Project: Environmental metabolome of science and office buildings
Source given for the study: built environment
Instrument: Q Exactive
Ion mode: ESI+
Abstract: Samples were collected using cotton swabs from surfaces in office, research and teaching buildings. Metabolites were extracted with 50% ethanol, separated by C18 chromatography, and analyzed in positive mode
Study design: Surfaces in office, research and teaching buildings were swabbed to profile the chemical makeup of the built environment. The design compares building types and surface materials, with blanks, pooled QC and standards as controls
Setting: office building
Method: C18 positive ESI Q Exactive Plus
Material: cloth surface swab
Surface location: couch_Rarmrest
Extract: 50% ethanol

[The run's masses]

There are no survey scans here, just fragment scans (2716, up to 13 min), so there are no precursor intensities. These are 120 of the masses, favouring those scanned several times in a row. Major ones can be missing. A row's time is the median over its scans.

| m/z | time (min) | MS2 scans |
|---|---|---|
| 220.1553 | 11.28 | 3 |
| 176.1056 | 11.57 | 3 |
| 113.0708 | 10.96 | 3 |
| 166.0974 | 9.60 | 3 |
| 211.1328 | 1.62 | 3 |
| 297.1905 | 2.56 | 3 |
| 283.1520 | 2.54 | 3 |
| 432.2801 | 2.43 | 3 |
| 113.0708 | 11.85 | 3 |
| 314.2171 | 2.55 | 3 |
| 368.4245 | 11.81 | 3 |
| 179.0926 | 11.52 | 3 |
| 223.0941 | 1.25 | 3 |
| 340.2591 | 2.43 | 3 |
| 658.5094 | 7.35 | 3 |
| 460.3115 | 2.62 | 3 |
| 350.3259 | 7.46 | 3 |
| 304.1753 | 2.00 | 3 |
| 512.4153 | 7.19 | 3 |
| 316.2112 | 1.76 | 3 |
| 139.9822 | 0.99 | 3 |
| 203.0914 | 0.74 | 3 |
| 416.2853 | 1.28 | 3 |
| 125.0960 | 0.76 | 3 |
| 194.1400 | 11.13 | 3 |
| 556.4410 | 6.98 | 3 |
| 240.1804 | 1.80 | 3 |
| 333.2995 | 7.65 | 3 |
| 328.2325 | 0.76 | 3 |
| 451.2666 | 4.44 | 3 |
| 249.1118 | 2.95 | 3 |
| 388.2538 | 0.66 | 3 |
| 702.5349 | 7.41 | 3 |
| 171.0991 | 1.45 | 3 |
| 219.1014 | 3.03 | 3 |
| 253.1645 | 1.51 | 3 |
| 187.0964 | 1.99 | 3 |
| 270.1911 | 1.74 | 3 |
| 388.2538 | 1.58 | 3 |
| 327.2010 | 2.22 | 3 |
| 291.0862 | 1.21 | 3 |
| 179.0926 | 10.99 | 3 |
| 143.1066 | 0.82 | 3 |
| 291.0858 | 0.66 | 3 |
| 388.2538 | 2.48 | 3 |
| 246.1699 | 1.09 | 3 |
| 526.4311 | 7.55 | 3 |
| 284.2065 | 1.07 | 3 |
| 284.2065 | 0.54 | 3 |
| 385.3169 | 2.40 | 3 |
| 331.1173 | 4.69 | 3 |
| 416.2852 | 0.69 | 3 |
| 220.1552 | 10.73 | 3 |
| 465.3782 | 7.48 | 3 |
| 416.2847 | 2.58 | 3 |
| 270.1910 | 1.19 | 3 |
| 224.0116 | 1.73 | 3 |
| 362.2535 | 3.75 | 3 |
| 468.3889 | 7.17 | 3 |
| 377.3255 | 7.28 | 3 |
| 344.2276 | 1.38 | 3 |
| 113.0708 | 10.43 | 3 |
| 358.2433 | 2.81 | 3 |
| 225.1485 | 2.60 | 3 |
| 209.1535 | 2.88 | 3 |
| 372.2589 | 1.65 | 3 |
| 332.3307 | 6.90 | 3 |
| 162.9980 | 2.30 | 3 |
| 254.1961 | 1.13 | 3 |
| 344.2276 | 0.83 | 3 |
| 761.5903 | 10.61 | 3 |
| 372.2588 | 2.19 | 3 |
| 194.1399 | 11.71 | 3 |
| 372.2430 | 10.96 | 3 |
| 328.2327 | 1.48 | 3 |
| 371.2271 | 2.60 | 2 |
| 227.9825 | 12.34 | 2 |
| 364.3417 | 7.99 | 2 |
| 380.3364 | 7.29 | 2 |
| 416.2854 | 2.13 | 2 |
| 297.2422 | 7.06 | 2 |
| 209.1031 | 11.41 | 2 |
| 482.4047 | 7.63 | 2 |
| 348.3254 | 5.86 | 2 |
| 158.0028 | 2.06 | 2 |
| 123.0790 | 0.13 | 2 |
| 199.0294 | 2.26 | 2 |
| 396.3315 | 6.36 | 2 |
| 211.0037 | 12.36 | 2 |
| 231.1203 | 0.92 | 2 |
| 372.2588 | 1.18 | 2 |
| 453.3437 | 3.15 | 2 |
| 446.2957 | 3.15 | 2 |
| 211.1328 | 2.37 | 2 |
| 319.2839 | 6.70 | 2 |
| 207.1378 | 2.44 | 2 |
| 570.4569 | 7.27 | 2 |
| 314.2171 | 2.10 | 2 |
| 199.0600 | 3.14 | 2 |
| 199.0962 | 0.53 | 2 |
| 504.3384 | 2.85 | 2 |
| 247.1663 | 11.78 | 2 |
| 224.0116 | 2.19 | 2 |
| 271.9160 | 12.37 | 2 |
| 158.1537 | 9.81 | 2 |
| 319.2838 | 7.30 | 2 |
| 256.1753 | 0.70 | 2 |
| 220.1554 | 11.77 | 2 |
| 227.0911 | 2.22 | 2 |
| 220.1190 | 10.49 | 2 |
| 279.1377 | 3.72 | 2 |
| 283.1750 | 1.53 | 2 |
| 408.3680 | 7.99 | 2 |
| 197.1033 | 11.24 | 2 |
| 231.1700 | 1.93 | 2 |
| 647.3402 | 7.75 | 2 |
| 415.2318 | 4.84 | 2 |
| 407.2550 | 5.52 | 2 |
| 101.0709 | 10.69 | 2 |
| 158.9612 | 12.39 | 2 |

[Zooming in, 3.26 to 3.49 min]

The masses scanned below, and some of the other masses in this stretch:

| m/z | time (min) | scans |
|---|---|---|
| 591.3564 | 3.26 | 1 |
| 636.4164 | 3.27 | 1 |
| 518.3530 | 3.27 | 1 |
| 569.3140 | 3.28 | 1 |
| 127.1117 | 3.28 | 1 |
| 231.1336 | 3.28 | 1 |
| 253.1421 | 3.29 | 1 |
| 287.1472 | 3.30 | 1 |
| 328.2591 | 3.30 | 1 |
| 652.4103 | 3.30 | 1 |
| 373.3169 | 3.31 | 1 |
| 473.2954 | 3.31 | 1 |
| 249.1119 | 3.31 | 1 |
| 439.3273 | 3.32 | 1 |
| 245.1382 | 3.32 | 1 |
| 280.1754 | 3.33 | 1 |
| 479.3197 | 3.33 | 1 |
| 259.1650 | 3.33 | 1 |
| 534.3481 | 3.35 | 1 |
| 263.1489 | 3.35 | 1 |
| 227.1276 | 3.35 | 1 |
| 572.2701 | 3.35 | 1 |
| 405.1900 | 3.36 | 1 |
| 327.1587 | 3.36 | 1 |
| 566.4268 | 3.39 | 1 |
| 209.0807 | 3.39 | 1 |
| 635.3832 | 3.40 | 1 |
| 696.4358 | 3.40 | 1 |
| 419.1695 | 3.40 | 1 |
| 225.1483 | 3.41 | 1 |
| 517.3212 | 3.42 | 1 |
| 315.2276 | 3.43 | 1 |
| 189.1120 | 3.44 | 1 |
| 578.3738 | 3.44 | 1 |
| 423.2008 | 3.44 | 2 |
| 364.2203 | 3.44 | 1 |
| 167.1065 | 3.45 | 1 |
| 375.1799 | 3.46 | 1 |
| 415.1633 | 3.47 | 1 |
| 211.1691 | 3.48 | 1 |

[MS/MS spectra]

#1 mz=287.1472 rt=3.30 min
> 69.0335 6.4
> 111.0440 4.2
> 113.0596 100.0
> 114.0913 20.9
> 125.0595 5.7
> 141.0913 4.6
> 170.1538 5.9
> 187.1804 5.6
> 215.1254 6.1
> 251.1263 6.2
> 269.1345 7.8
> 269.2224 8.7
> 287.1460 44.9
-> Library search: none. No confident formula. Fragments with one fitting formula: 125.0595 C7H9O2+, 114.0913 C6H12NO+, 113.0596 C6H9O2+, 69.0335 C4H5O+.

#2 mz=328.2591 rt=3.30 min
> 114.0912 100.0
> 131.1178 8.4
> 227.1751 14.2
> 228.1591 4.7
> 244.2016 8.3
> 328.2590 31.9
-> Ion formula C17H34N3O3+; adduct and structure open. (p = 0.99). Likely class: Fatty Acyls.
Annotated peaks: 114.0912 = C6H12NO+ | 131.1178 = C6H15N2O+ | 227.1751 = C12H23N2O2+ | 228.1591 = C12H22NO3+ | 244.2016 = C12H26N3O2+ (C5H8O lost) | 328.2590 = C17H34N3O3+ precursor

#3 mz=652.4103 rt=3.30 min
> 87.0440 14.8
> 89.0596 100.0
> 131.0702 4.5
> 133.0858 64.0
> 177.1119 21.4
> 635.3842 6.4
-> Tentative: HO-PEG14-OH (C28H58O15, [M+NH4]+), OCCOCCOCCOCCOCCOCCOCCOCCOCCOCCOCCOCCOCCOCCO, or a close isomer.
Annotated peaks: 87.0440 = C4H7O2+ | 89.0596 = C4H9O2+ | 131.0702 = C6H11O3+ | 133.0858 = C6H13O3+ | 177.1119 = C8H17O4+

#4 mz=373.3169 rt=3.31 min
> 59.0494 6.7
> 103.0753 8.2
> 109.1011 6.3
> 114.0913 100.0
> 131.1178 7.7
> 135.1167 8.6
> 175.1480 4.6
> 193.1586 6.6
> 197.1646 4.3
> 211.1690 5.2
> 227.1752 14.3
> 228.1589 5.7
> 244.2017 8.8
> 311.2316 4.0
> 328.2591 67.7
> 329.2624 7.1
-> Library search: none. Ranked ion formulas (unconfirmed): C19H41N4O3+, score 0.34. Precursor loses C2H7N to 328.2591. Fragments with one fitting formula: 135.1167 C10H15+, 131.1178 C6H15N2O+, 114.0913 C6H12NO+, 109.1011 C8H13+, 103.0753 C5H11O2+, 59.0494 C3H7O+.

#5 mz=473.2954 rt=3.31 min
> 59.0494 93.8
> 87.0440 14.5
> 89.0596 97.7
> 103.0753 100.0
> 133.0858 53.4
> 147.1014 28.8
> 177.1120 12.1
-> Ion formula C21H45O11+; adduct and structure open. (p = 0.94). Likely class: Organooxygen compounds.
Annotated peaks: 59.0494 = C3H7O+ | 87.0440 = C4H7O2+ | 89.0596 = C4H9O2+ | 103.0753 = C5H11O2+ | 133.0858 = C6H13O3+ | 147.1014 = C7H15O3+ | 177.1120 = C8H17O4+

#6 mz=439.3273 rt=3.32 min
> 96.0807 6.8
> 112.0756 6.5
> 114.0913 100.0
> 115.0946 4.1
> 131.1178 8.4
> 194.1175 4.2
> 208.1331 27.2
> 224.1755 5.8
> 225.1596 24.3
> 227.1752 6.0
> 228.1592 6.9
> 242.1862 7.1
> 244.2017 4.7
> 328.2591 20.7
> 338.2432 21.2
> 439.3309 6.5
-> Level 4: C23H42N4O4 | [M+H]+.
Annotated peaks: 96.0807 = C6H10N+ | 112.0756 = C6H10NO+ | 114.0913 = C6H12NO+ | 131.1178 = C6H15N2O+ | 194.1175 = C11H16NO2+ | 208.1331 = C12H18NO2+ | 224.1755 = C12H22N3O+ | 225.1596 = C12H21N2O2+ | 227.1752 = C12H23N2O2+ | 228.1592 = C12H22NO3+ | 242.1862 = C12H24N3O2+ | 244.2017 = C12H26N3O2+ | 328.2591 = C17H34N3O3+ | 338.2432 = C18H32N3O3+ | 439.3309 = C23H43N4O4+ precursor

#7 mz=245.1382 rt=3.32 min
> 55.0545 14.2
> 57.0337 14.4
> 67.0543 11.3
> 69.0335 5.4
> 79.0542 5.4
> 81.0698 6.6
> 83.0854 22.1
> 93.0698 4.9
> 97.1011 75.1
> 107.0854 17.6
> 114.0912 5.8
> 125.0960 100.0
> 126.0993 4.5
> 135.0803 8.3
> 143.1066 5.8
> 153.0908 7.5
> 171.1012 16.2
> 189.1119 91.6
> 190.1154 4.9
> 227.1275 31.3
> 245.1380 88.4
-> Ion formula C12H21O5+; adduct and structure open. (p = 1.00).
Annotated peaks: 55.0545 = C4H7+ | 57.0337 = C3H5O+ | 67.0543 = C5H7+ | 69.0335 = C4H5O+ | 79.0542 = C6H7+ | 81.0698 = C6H9+ | 83.0854 = C6H11+ | 93.0698 = C7H9+ | 97.1011 = C7H13+ | 107.0854 = C8H11+ | 125.0960 = C8H13O+ | 135.0803 = C9H11O+ | 143.1066 = C8H15O2+ | 153.0908 = C9H13O2+ (C3H8O3 lost) | 171.1012 = C9H15O3+ (C3H6O2 lost) | 189.1119 = C9H17O4+ (C3H4O lost) | 227.1275 = C12H19O4+ (H2O lost) | 245.1380 = C12H21O5+ precursor

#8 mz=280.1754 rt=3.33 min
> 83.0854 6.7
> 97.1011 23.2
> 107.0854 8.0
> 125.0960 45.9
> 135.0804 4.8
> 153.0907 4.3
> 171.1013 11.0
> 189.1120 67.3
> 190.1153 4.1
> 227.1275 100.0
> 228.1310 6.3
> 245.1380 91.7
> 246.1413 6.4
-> C12H26NO6+; most likely C12H22O6 as [M+NH4]+. No structure assigned. (p = 1.00).
Annotated peaks: 83.0854 = C6H11+ | 97.1011 = C7H13+ | 107.0854 = C8H11+ | 125.0960 = C8H13O+ | 135.0804 = C9H11O+ | 153.0907 = C9H13O2+ | 171.1013 = C9H15O3+ | 189.1120 = C9H17O4+ (C3H9NO2 lost) | 227.1275 = C12H19O4+ (2 H2O + NH3 lost) | 245.1380 = C12H21O5+ (H2O + NH3 lost)

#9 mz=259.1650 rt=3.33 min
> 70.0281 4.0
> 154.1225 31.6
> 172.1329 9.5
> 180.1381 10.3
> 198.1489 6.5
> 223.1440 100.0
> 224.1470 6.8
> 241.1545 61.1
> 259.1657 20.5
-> C12H23N2O4+; most likely C12H22N2O4 as [M+H]+. No structure assigned. (p = 0.91). Likely class: Fatty Acyls.
Annotated peaks: 70.0281 = C3H4NO+ | 154.1225 = C9H16NO+ | 172.1329 = C9H18NO2+ (C3H5NO2 lost) | 180.1381 = C11H18NO+ (CH5NO3 lost) | 198.1489 = C11H20NO2+ (CH3NO2 lost) | 223.1440 = C12H19N2O2+ (2 H2O lost) | 241.1545 = C12H21N2O3+ (H2O lost) | 259.1657 = C12H23N2O4+ precursor

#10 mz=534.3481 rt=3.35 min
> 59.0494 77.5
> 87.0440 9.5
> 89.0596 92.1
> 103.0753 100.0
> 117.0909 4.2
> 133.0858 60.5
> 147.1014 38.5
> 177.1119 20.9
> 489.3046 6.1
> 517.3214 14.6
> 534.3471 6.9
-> [M+NH4]+ of C23H48O12, probably COCCOCCOCCOCCOCCOCCOCCOCCOCCOCCOCCO. (p = 0.72). Likely class: Organooxygen compounds.
Annotated peaks: 59.0494 = C3H7O+ | 87.0440 = C4H7O2+ | 89.0596 = C4H9O2+ | 103.0753 = C5H11O2+ from *CCOCCOC | 117.0909 = C6H13O2+ | 133.0858 = C6H13O3+ | 147.1014 = C7H15O3+ from *CCOCCOCCOC | 177.1119 = C8H17O4+ | 517.3214 = C23H49O12+ (NH3 lost) | 534.3471 = C23H52NO12+ precursor
Structure candidates for C23H48O12 [M+NH4]+, most likely first: COCCOCCOCCOCCOCCOCCOCCOCCOCCOCCOCCO: 0.72 | not listed: 0.28

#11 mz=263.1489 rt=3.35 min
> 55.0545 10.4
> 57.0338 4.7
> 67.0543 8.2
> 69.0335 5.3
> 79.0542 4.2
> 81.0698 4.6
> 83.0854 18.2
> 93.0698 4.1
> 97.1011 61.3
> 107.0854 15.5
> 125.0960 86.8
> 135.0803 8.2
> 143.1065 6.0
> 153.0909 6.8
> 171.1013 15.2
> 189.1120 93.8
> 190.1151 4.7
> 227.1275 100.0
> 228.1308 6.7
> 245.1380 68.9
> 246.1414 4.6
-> Elutes with scan 8, and together they fit one molecule, C12H22O6, as [M+NH4]+ there and [M+H]+ here. C12H22O6, [M+H]+: MG 9:1;O2 or an isomer (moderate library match). Belongs to monoacylglycerol.
Annotated peaks: 55.0545 = C4H7+ | 57.0338 = C3H5O+ | 67.0543 = C5H7+ | 69.0335 = C4H5O+ | 79.0542 = C6H7+ | 81.0698 = C6H9+ | 83.0854 = C6H11+ | 93.0698 = C7H9+ | 97.1011 = C7H13+ | 107.0854 = C8H11+ | 125.0960 = C8H13O+ | 135.0803 = C9H11O+ | 143.1065 = C8H15O2+ | 153.0909 = C9H13O2+ | 171.1013 = C9H15O3+ (C3H8O3 lost) | 189.1120 = C9H17O4+ (C3H6O2 lost) | 227.1275 = C12H19O4+ (2 H2O lost) | 245.1380 = C12H21O5+ (H2O lost)

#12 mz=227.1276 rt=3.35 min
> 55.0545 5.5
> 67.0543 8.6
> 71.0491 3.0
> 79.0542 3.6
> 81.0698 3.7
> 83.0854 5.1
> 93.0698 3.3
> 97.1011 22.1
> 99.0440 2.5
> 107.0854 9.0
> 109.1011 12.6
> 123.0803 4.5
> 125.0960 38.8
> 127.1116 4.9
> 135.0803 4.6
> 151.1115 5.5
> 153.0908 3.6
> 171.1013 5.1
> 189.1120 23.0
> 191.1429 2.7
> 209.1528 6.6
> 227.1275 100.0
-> Comes out with scan 11, and the two masses fit one molecule, C12H22O6, as [M+H]+ there and [M+H-2H2O]+ here. The ion is then C12H19O4+.
Annotated peaks: 55.0545 = C4H7+ | 67.0543 = C5H7+ | 71.0491 = C4H7O+ | 79.0542 = C6H7+ | 81.0698 = C6H9+ | 83.0854 = C6H11+ | 93.0698 = C7H9+ | 97.1011 = C7H13+ | 99.0440 = C5H7O2+ | 107.0854 = C8H11+ | 109.1011 = C8H13+ | 123.0803 = C8H11O+ | 125.0960 = C8H13O+ | 127.1116 = C8H15O+ | 135.0803 = C9H11O+ (C3H8O3 lost) | 151.1115 = C10H15O+ (C2H4O3 lost) | 153.0908 = C9H13O2+ (C3H6O2 lost) | 171.1013 = C9H15O3+ (C3H4O lost) | 189.1120 = C9H17O4+ (C3H2 lost) | 227.1275 = C12H19O4+ precursor

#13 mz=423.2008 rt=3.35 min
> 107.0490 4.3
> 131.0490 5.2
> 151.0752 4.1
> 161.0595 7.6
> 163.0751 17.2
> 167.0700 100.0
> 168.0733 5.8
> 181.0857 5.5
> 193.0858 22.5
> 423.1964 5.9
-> [M+H]+ of C22H30O8; best candidate, uncertain: 5,5'-Dimethoxysecoisolariciresinol, COc1cc(CC(CO)C(CO)Cc2cc(OC)c(O)c(OC)c2)cc(OC)c1O. (p = 0.56). Likely class: Dibenzylbutane lignans.
Annotated peaks: 107.0490 = C7H7O+ | 131.0490 = C9H7O+ | 151.0752 = C9H11O2+ | 161.0595 = C10H9O2+ | 163.0751 = C10H11O2+ | 167.0700 = C9H11O3+ | 181.0857 = C10H13O3+ | 193.0858 = C11H13O3+ | 423.1964 = C22H31O8+ precursor
Structure candidates for C22H30O8 [M+H]+, most likely first: 5,5'-Dimethoxysecoisolariciresinol, COc1cc(CC(CO)C(CO)Cc2cc(OC)c(O)c(OC)c2)cc(OC)c1O: 0.56 | COc1cc(CC(O)C(O)CC(O)CCc2cc(OC)c(O)c(OC)c2)ccc1O: 0.04 | not listed: 0.40

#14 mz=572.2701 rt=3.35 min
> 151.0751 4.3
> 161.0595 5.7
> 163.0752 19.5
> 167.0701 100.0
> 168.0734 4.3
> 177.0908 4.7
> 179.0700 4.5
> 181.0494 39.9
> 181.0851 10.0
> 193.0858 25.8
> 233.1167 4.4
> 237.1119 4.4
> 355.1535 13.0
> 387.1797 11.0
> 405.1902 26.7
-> Tentatively Ssioriside, COc1cc(CC(CO)C(COC2OCC(O)C(O)C2O)Cc2cc(OC)c(O)c(OC)c2)cc(OC)c1O or a related isomer (C27H38O12, [M+NH4]+). (p = 0.68). Likely class: Lignan glycosides.
Annotated peaks: 151.0751 = C9H11O2+ | 161.0595 = C10H9O2+ | 163.0752 = C10H11O2+ | 167.0701 = C9H11O3+ | 177.0908 = C11H13O2+ | 179.0700 = C10H11O3+ | 181.0494 = C9H9O4+ | 181.0851 = C10H13O3+ | 193.0858 = C11H13O3+ | 233.1167 = C14H17O3+ | 237.1119 = C13H17O4+ | 405.1902 = C22H29O7+

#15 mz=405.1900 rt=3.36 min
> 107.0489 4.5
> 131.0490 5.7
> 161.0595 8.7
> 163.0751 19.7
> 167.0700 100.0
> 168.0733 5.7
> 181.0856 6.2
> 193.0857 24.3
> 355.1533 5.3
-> Comes out with scan 13, and the two masses fit one molecule, C22H30O8, as [M+H]+ there and [M+H-H2O]+ here. The ion is then C22H29O7+.
Annotated peaks: 107.0489 = C7H7O+ | 131.0490 = C9H7O+ | 161.0595 = C10H9O2+ | 163.0751 = C10H11O2+ | 167.0700 = C9H11O3+ | 181.0856 = C10H13O3+ | 193.0857 = C11H13O3+ | 355.1533 = C21H23O5+

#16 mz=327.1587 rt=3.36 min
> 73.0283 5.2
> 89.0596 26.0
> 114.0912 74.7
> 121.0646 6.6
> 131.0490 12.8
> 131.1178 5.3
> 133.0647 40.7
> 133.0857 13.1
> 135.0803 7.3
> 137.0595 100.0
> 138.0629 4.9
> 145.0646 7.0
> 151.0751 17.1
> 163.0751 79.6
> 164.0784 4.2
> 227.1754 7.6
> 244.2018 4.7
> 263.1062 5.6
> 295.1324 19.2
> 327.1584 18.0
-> Ion formula C20H23O4+; adduct and structure open. (p = 1.00).
Annotated peaks: 73.0283 = C3H5O2+ | 121.0646 = C8H9O+ | 131.0490 = C9H7O+ | 133.0647 = C9H9O+ | 135.0803 = C9H11O+ | 137.0595 = C8H9O2+ | 145.0646 = C10H9O+ | 151.0751 = C9H11O2+ | 163.0751 = C10H11O2+ | 263.1062 = C18H15O2+ | 295.1324 = C19H19O3+ (CH4O lost) | 327.1584 = C20H23O4+ precursor

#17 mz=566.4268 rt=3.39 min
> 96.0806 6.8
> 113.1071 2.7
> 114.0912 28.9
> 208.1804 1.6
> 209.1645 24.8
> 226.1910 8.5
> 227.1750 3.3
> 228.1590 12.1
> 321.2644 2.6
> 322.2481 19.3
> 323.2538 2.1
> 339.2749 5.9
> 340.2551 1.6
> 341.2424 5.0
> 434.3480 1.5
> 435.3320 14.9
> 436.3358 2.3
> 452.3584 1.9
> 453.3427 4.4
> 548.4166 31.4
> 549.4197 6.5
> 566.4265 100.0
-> [M+H]+ of C30H55N5O5; best candidate, uncertain: O=C1CCCCCNC(=O)CCCCCNC(=O)CCCCCNC(=O)CCCCCNC(=O)CCCCCN1. (p = 0.58).
Annotated peaks: 96.0806 = C6H10N+ | 113.1071 = C6H13N2+ | 114.0912 = C6H12NO+ | 208.1804 = C12H22N3+ | 209.1645 = C12H21N2O+ | 226.1910 = C12H24N3O+ | 227.1750 = C12H23N2O2+ | 228.1590 = C12H22NO3+ | 322.2481 = C18H32N3O2+ | 339.2749 = C18H35N4O2+ | 340.2551 = C13H34N5O5+ | 341.2424 = C18H33N2O4+ | 434.3480 = C24H44N5O2+ | 435.3320 = C24H43N4O3+ | 452.3584 = C24H46N5O3+ | 453.3427 = C24H45N4O4+ | 548.4166 = C30H54N5O4+ (H2O lost) | 566.4265 = C30H56N5O5+ precursor
Structure candidates for C30H55N5O5 [M+H]+, most likely first: O=C1CCCCCNC(=O)CCCCCNC(=O)CCCCCNC(=O)CCCCCNC(=O)CCCCCN1: 0.58 | not listed: 0.42

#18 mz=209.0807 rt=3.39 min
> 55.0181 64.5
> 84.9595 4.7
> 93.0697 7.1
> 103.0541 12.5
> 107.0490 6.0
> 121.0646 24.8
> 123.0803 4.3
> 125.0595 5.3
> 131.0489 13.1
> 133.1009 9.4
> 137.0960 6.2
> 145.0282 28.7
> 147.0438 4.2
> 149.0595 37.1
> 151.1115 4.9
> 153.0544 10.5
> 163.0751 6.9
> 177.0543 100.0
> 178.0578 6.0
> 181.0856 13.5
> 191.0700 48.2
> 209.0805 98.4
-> C11H12O4, [M+H]+: Sinapaldehyde or an isomer (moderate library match). COc1cc(C=CC=O)cc(OC)c1O. (Benzenoids > Phenols).
Annotated peaks: 55.0181 = C3H3O+ | 93.0697 = C7H9+ | 103.0541 = C8H7+ | 107.0490 = C7H7O+ | 121.0646 = C8H9O+ (C3H4O3 lost) | 131.0489 = C9H7O+ (C2H6O3 lost) | 145.0282 = C9H5O2+ | 147.0438 = C9H7O2+ (C2H6O2 lost) | 149.0595 = C9H9O2+ (C2H4O2 lost) | 153.0544 = C8H9O3+ (C3H4O lost) | 177.0543 = C10H9O3+ (CH4O lost) | 191.0700 = C11H11O3+ (H2O lost) | 209.0805 = C11H13O4+ precursor

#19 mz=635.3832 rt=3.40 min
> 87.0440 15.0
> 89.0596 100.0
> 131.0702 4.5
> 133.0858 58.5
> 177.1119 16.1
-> [M+H]+ of C28H58O15, probably HO-PEG14-OH, OCCOCCOCCOCCOCCOCCOCCOCCOCCOCCOCCOCCOCCOCCO. (p = 0.83). Likely class: Organooxygen compounds.
Annotated peaks: 87.0440 = C4H7O2+ | 89.0596 = C4H9O2+ from *CCOCCO | 131.0702 = C6H11O3+ | 133.0858 = C6H13O3+ from *CCOCCOCCO | 177.1119 = C8H17O4+ from *CCOCCOCCOCCO
Structure candidates for C28H58O15 [M+H]+, most likely first: HO-PEG14-OH, OCCOCCOCCOCCOCCOCCOCCOCCOCCOCCOCCOCCOCCOCCO: 0.83 | not listed: 0.17

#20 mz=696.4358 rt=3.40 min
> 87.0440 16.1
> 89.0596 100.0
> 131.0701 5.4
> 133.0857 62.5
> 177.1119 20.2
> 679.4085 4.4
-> [M+NH4]+ of C30H62O16, probably HO-PEG15-OH, OCCOCCOCCOCCOCCOCCOCCOCCOCCOCCOCCOCCOCCOCCOCCO. (p = 0.89). Likely class: Organooxygen compounds.
Annotated peaks: 87.0440 = C4H7O2+ | 89.0596 = C4H9O2+ from *CCOCCO | 131.0701 = C6H11O3+ | 133.0857 = C6H13O3+ from *CCOCCOCCO | 177.1119 = C8H17O4+ from *CCOCCOCCOCCO | 679.4085 = C30H63O16+ (NH3 lost)
Structure candidates for C30H62O16 [M+NH4]+, most likely first: HO-PEG15-OH, OCCOCCOCCOCCOCCOCCOCCOCCOCCOCCOCCOCCOCCOCCOCCO: 0.89 | not listed: 0.11

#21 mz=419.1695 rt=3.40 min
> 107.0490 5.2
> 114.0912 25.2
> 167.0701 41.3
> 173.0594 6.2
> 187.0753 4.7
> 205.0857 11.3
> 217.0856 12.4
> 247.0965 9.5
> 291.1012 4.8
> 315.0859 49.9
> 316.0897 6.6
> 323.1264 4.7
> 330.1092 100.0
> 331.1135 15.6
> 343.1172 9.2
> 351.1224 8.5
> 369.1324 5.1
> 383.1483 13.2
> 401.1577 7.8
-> Likely syringaresinol, COc1cc(C2OCC3C(c4cc(OC)c(O)c(OC)c4)OCC23)cc(OC)c1O or a close isomer (C22H26O8, [M+H]+). (p = 0.80).
Annotated peaks: 107.0490 = C7H7O+ | 167.0701 = C9H11O3+ | 173.0594 = C11H9O2+ | 187.0753 = C12H11O2+ | 205.0857 = C12H13O3+ | 217.0856 = C13H13O3+ | 247.0965 = C14H15O4+ | 291.1012 = C19H15O3+ | 315.0859 = C17H15O6+ | 323.1264 = C20H19O4+ | 330.1092 = C18H18O6+• | 343.1172 = C19H19O6+ (C3H8O2 lost) | 351.1224 = C21H19O5+ | 369.1324 = C21H21O6+ | 383.1483 = C22H23O6+ (2 H2O lost) | 401.1577 = C22H25O7+ (H2O lost)
Structure candidates for C22H26O8 [M+H]+, most likely first: syringaresinol, COc1cc(C2OCC3C(c4cc(OC)c(O)c(OC)c4)OCC23)cc(OC)c1O: 0.43 | not listed: 0.57

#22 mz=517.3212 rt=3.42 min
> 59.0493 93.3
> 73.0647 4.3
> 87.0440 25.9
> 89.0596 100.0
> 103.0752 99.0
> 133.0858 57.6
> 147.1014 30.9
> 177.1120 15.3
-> Elutes with scan 10, and together they fit one molecule, C23H48O12, as [M+NH4]+ there and [M+H]+ here. [M+H]+ of C23H48O12; best candidate, uncertain: COCCOCCOCCOCCOCCOCCOCCOCCOCCOCCOCCO. (p = 0.64). Likely class: Organooxygen compounds.
Annotated peaks: 59.0493 = C3H7O+ | 73.0647 = C4H9O+ | 87.0440 = C4H7O2+ | 89.0596 = C4H9O2+ | 103.0752 = C5H11O2+ | 133.0858 = C6H13O3+ | 147.1014 = C7H15O3+ | 177.1120 = C8H17O4+
Structure candidates for C23H48O12 [M+H]+, most likely first: COCCOCCOCCOCCOCCOCCOCCOCCOCCOCCOCCO: 0.64 | not listed: 0.36

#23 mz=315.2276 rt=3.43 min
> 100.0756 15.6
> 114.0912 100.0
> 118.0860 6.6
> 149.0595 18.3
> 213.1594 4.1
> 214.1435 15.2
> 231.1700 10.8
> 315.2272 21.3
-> C16H31N2O4+; most likely C16H30N2O4 as [M+H]+. No structure assigned. (p = 0.97). Likely class: Fatty Acyls.
Annotated peaks: 100.0756 = C5H10NO+ | 114.0912 = C6H12NO+ | 118.0860 = C5H12NO2+ | 149.0595 = C9H9O2+ | 213.1594 = C11H21N2O2+ | 214.1435 = C11H20NO3+ | 231.1700 = C11H23N2O3+ (C5H8O lost) | 315.2272 = C16H31N2O4+ precursor

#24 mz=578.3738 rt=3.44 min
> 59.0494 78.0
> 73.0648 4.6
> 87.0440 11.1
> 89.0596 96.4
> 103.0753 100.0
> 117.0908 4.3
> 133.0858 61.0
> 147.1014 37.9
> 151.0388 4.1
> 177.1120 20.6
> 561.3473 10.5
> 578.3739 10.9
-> [M+NH4]+ of C25H52O13, probably COCCOCCOCCOCCOCCOCCOCCOCCOCCOCCOCCOCCO. (p = 0.73). Likely class: Organooxygen compounds.
Annotated peaks: 59.0494 = C3H7O+ | 73.0648 = C4H9O+ | 87.0440 = C4H7O2+ | 89.0596 = C4H9O2+ | 103.0753 = C5H11O2+ from *CCOCCOC | 117.0908 = C6H13O2+ | 133.0858 = C6H13O3+ | 147.1014 = C7H15O3+ from *CCOCCOCCOC | 151.0388 = C8H7O3+ | 177.1120 = C8H17O4+ | 561.3473 = C25H53O13+ (NH3 lost) | 578.3739 = C25H56NO13+ precursor
Structure candidates for C25H52O13 [M+NH4]+, most likely first: COCCOCCOCCOCCOCCOCCOCCOCCOCCOCCOCCOCCO: 0.73 | not listed: 0.27

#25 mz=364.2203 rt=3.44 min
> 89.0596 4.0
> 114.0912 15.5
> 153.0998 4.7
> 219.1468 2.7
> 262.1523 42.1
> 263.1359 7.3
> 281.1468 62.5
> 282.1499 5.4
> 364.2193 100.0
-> Tentative composition C17H31N3NaO4+. (p = 0.63).
Annotated peaks: 114.0912 = C6H12NO+ | 153.0998 = C6H14N2NaO+ | 219.1468 = C11H20N2NaO+ | 262.1523 = C12H21N3NaO2+ | 263.1359 = C12H20N2NaO3+ | 281.1468 = C12H22N2NaO4+ (C5H9N lost) | 364.2193 = C17H31N3NaO4+ precursor

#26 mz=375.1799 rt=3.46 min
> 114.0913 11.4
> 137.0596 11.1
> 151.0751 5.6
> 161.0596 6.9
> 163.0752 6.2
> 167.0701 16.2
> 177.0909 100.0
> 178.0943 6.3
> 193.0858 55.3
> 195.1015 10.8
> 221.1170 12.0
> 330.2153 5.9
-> C21H27O6+; most likely C21H26O6 as [M+H]+. No structure assigned. (p = 0.79).
Annotated peaks: 137.0596 = C8H9O2+ | 151.0751 = C9H11O2+ | 161.0596 = C10H9O2+ | 163.0752 = C10H11O2+ | 167.0701 = C9H11O3+ | 177.0909 = C11H13O2+ | 193.0858 = C11H13O3+ | 195.1015 = C11H15O3+ | 221.1170 = C13H17O3+
Structure candidates for C21H26O6 [M+H]+, most likely first: Hexahydrocurcumin, COc1cc(CCC(=O)CC(O)CCc2ccc(O)c(OC)c2)ccc1O: 0.05 | CC=Cc1cc(OC)c(O)c(C(CO)Cc2cc(OC)c(O)c(OC)c2)c1: 0.04 | COc1cc(C2Oc3c(OC)cc(CCCO)cc3C2C)cc(OC)c1O (in silico): 0.04 | not listed: 0.87

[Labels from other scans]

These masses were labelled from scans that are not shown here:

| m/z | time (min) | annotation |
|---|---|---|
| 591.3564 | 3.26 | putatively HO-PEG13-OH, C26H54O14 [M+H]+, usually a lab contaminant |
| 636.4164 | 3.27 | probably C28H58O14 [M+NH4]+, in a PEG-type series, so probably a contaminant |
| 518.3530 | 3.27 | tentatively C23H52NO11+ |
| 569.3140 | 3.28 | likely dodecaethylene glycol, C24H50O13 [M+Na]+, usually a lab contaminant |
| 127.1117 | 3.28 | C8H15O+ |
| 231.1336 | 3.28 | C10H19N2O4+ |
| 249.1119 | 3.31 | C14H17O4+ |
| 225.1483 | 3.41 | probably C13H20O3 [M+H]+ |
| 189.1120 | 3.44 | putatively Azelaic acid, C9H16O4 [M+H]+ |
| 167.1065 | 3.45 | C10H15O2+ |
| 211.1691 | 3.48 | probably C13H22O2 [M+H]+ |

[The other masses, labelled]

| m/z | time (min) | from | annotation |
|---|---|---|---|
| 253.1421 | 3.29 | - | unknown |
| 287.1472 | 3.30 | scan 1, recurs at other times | unknown (perhaps background, or a peak's tail) |
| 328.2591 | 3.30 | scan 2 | C17H34N3O3+ |
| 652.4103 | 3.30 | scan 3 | tentatively HO-PEG14-OH or an isomer, C28H58O15 [M+NH4]+, usually a lab contaminant |
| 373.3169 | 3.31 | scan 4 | unknown |
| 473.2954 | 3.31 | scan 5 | C21H45O11+, in a PEG-type series, so probably a contaminant |
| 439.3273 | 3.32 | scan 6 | probably C23H42N4O4 [M+H]+ |
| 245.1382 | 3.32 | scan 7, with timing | probably [M+H-H2O]+ of the molecule that gives 263.1489 (tentatively MG 9:1;O2 or an isomer) |
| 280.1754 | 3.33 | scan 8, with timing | probably [M+NH4]+ of the molecule that gives 263.1489 (tentatively MG 9:1;O2 or an isomer) |
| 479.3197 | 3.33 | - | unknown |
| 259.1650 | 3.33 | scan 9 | probably C12H22N2O4 [M+H]+ |
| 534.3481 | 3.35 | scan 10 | likely COCCOCCOCCOCCOCCOCCOCCOCCOCCOCCOCCO, C23H48O12 [M+NH4]+, usually a lab contaminant |
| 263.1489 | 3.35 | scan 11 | tentatively MG 9:1;O2 or an isomer, C12H22O6 [M+H]+ |
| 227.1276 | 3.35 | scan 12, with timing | probably [M+H-2H2O]+ of the molecule that gives 263.1489 (tentatively MG 9:1;O2 or an isomer) |
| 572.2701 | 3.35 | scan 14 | tentatively Ssioriside or an isomer, C27H38O12 [M+NH4]+ |
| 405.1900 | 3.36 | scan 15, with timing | probably [M+H-H2O]+ of the molecule that gives 423.2008 (tentatively 5,5'-Dimethoxysecoisolariciresinol) |
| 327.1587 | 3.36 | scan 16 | C20H23O4+ |
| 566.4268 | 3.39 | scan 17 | tentatively O=C1CCCCCNC(=O)CCCCCNC(=O)CCCCCNC(=O)CCCCCNC(=O)CCCCCN1, C30H55N5O5 [M+H]+, usually a lab contaminant |
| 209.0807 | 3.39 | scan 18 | tentatively Sinapaldehyde or an isomer, C11H12O4 [M+H]+ |
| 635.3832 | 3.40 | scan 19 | likely HO-PEG14-OH, C28H58O15 [M+H]+, usually a lab contaminant |
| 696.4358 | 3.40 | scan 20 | likely HO-PEG15-OH, C30H62O16 [M+NH4]+, usually a lab contaminant |
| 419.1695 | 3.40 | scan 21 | likely syringaresinol or an isomer, C22H26O8 [M+H]+ |
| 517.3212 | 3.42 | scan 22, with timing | probably [M+H]+ of the molecule that gives 534.3481 (likely COCCOCCOCCOCCOCCOCCOCCOCCOCCOCCOCCO), usually a lab contaminant |
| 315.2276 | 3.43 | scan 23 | probably C16H30N2O4 [M+H]+ |
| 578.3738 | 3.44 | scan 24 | likely COCCOCCOCCOCCOCCOCCOCCOCCOCCOCCOCCOCCO, C25H52O13 [M+NH4]+, usually a lab contaminant |
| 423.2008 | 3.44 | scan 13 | tentatively 5,5'-Dimethoxysecoisolariciresinol, C22H30O8 [M+H]+ |
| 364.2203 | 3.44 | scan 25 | tentatively C17H31N3NaO4+ |
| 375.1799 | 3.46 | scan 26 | probably C21H26O6 [M+H]+ |
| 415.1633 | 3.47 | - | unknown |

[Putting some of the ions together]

- At 3.35 min, 2 masses probably come from one molecule, likely COCCOCCOCCOCCOCCOCCOCCOCCOCCOCCOCCO (C23H48O12), usually a lab contaminant: 534.3481 [M+NH4]+ and 517.3212 [M+H]+.
- At 3.35 min, 4 masses probably come from one molecule, tentatively MG 9:1;O2 or an isomer (C12H22O6): 263.1489 [M+H]+, 280.1754 [M+NH4]+, 245.1382 [M+H-H2O]+ and 227.1276 [M+H-2H2O]+.
- At 3.44 min, 2 masses probably come from one molecule, tentatively 5,5'-Dimethoxysecoisolariciresinol (C22H30O8): 423.2008 [M+H]+ and 405.1900 [M+H-H2O]+.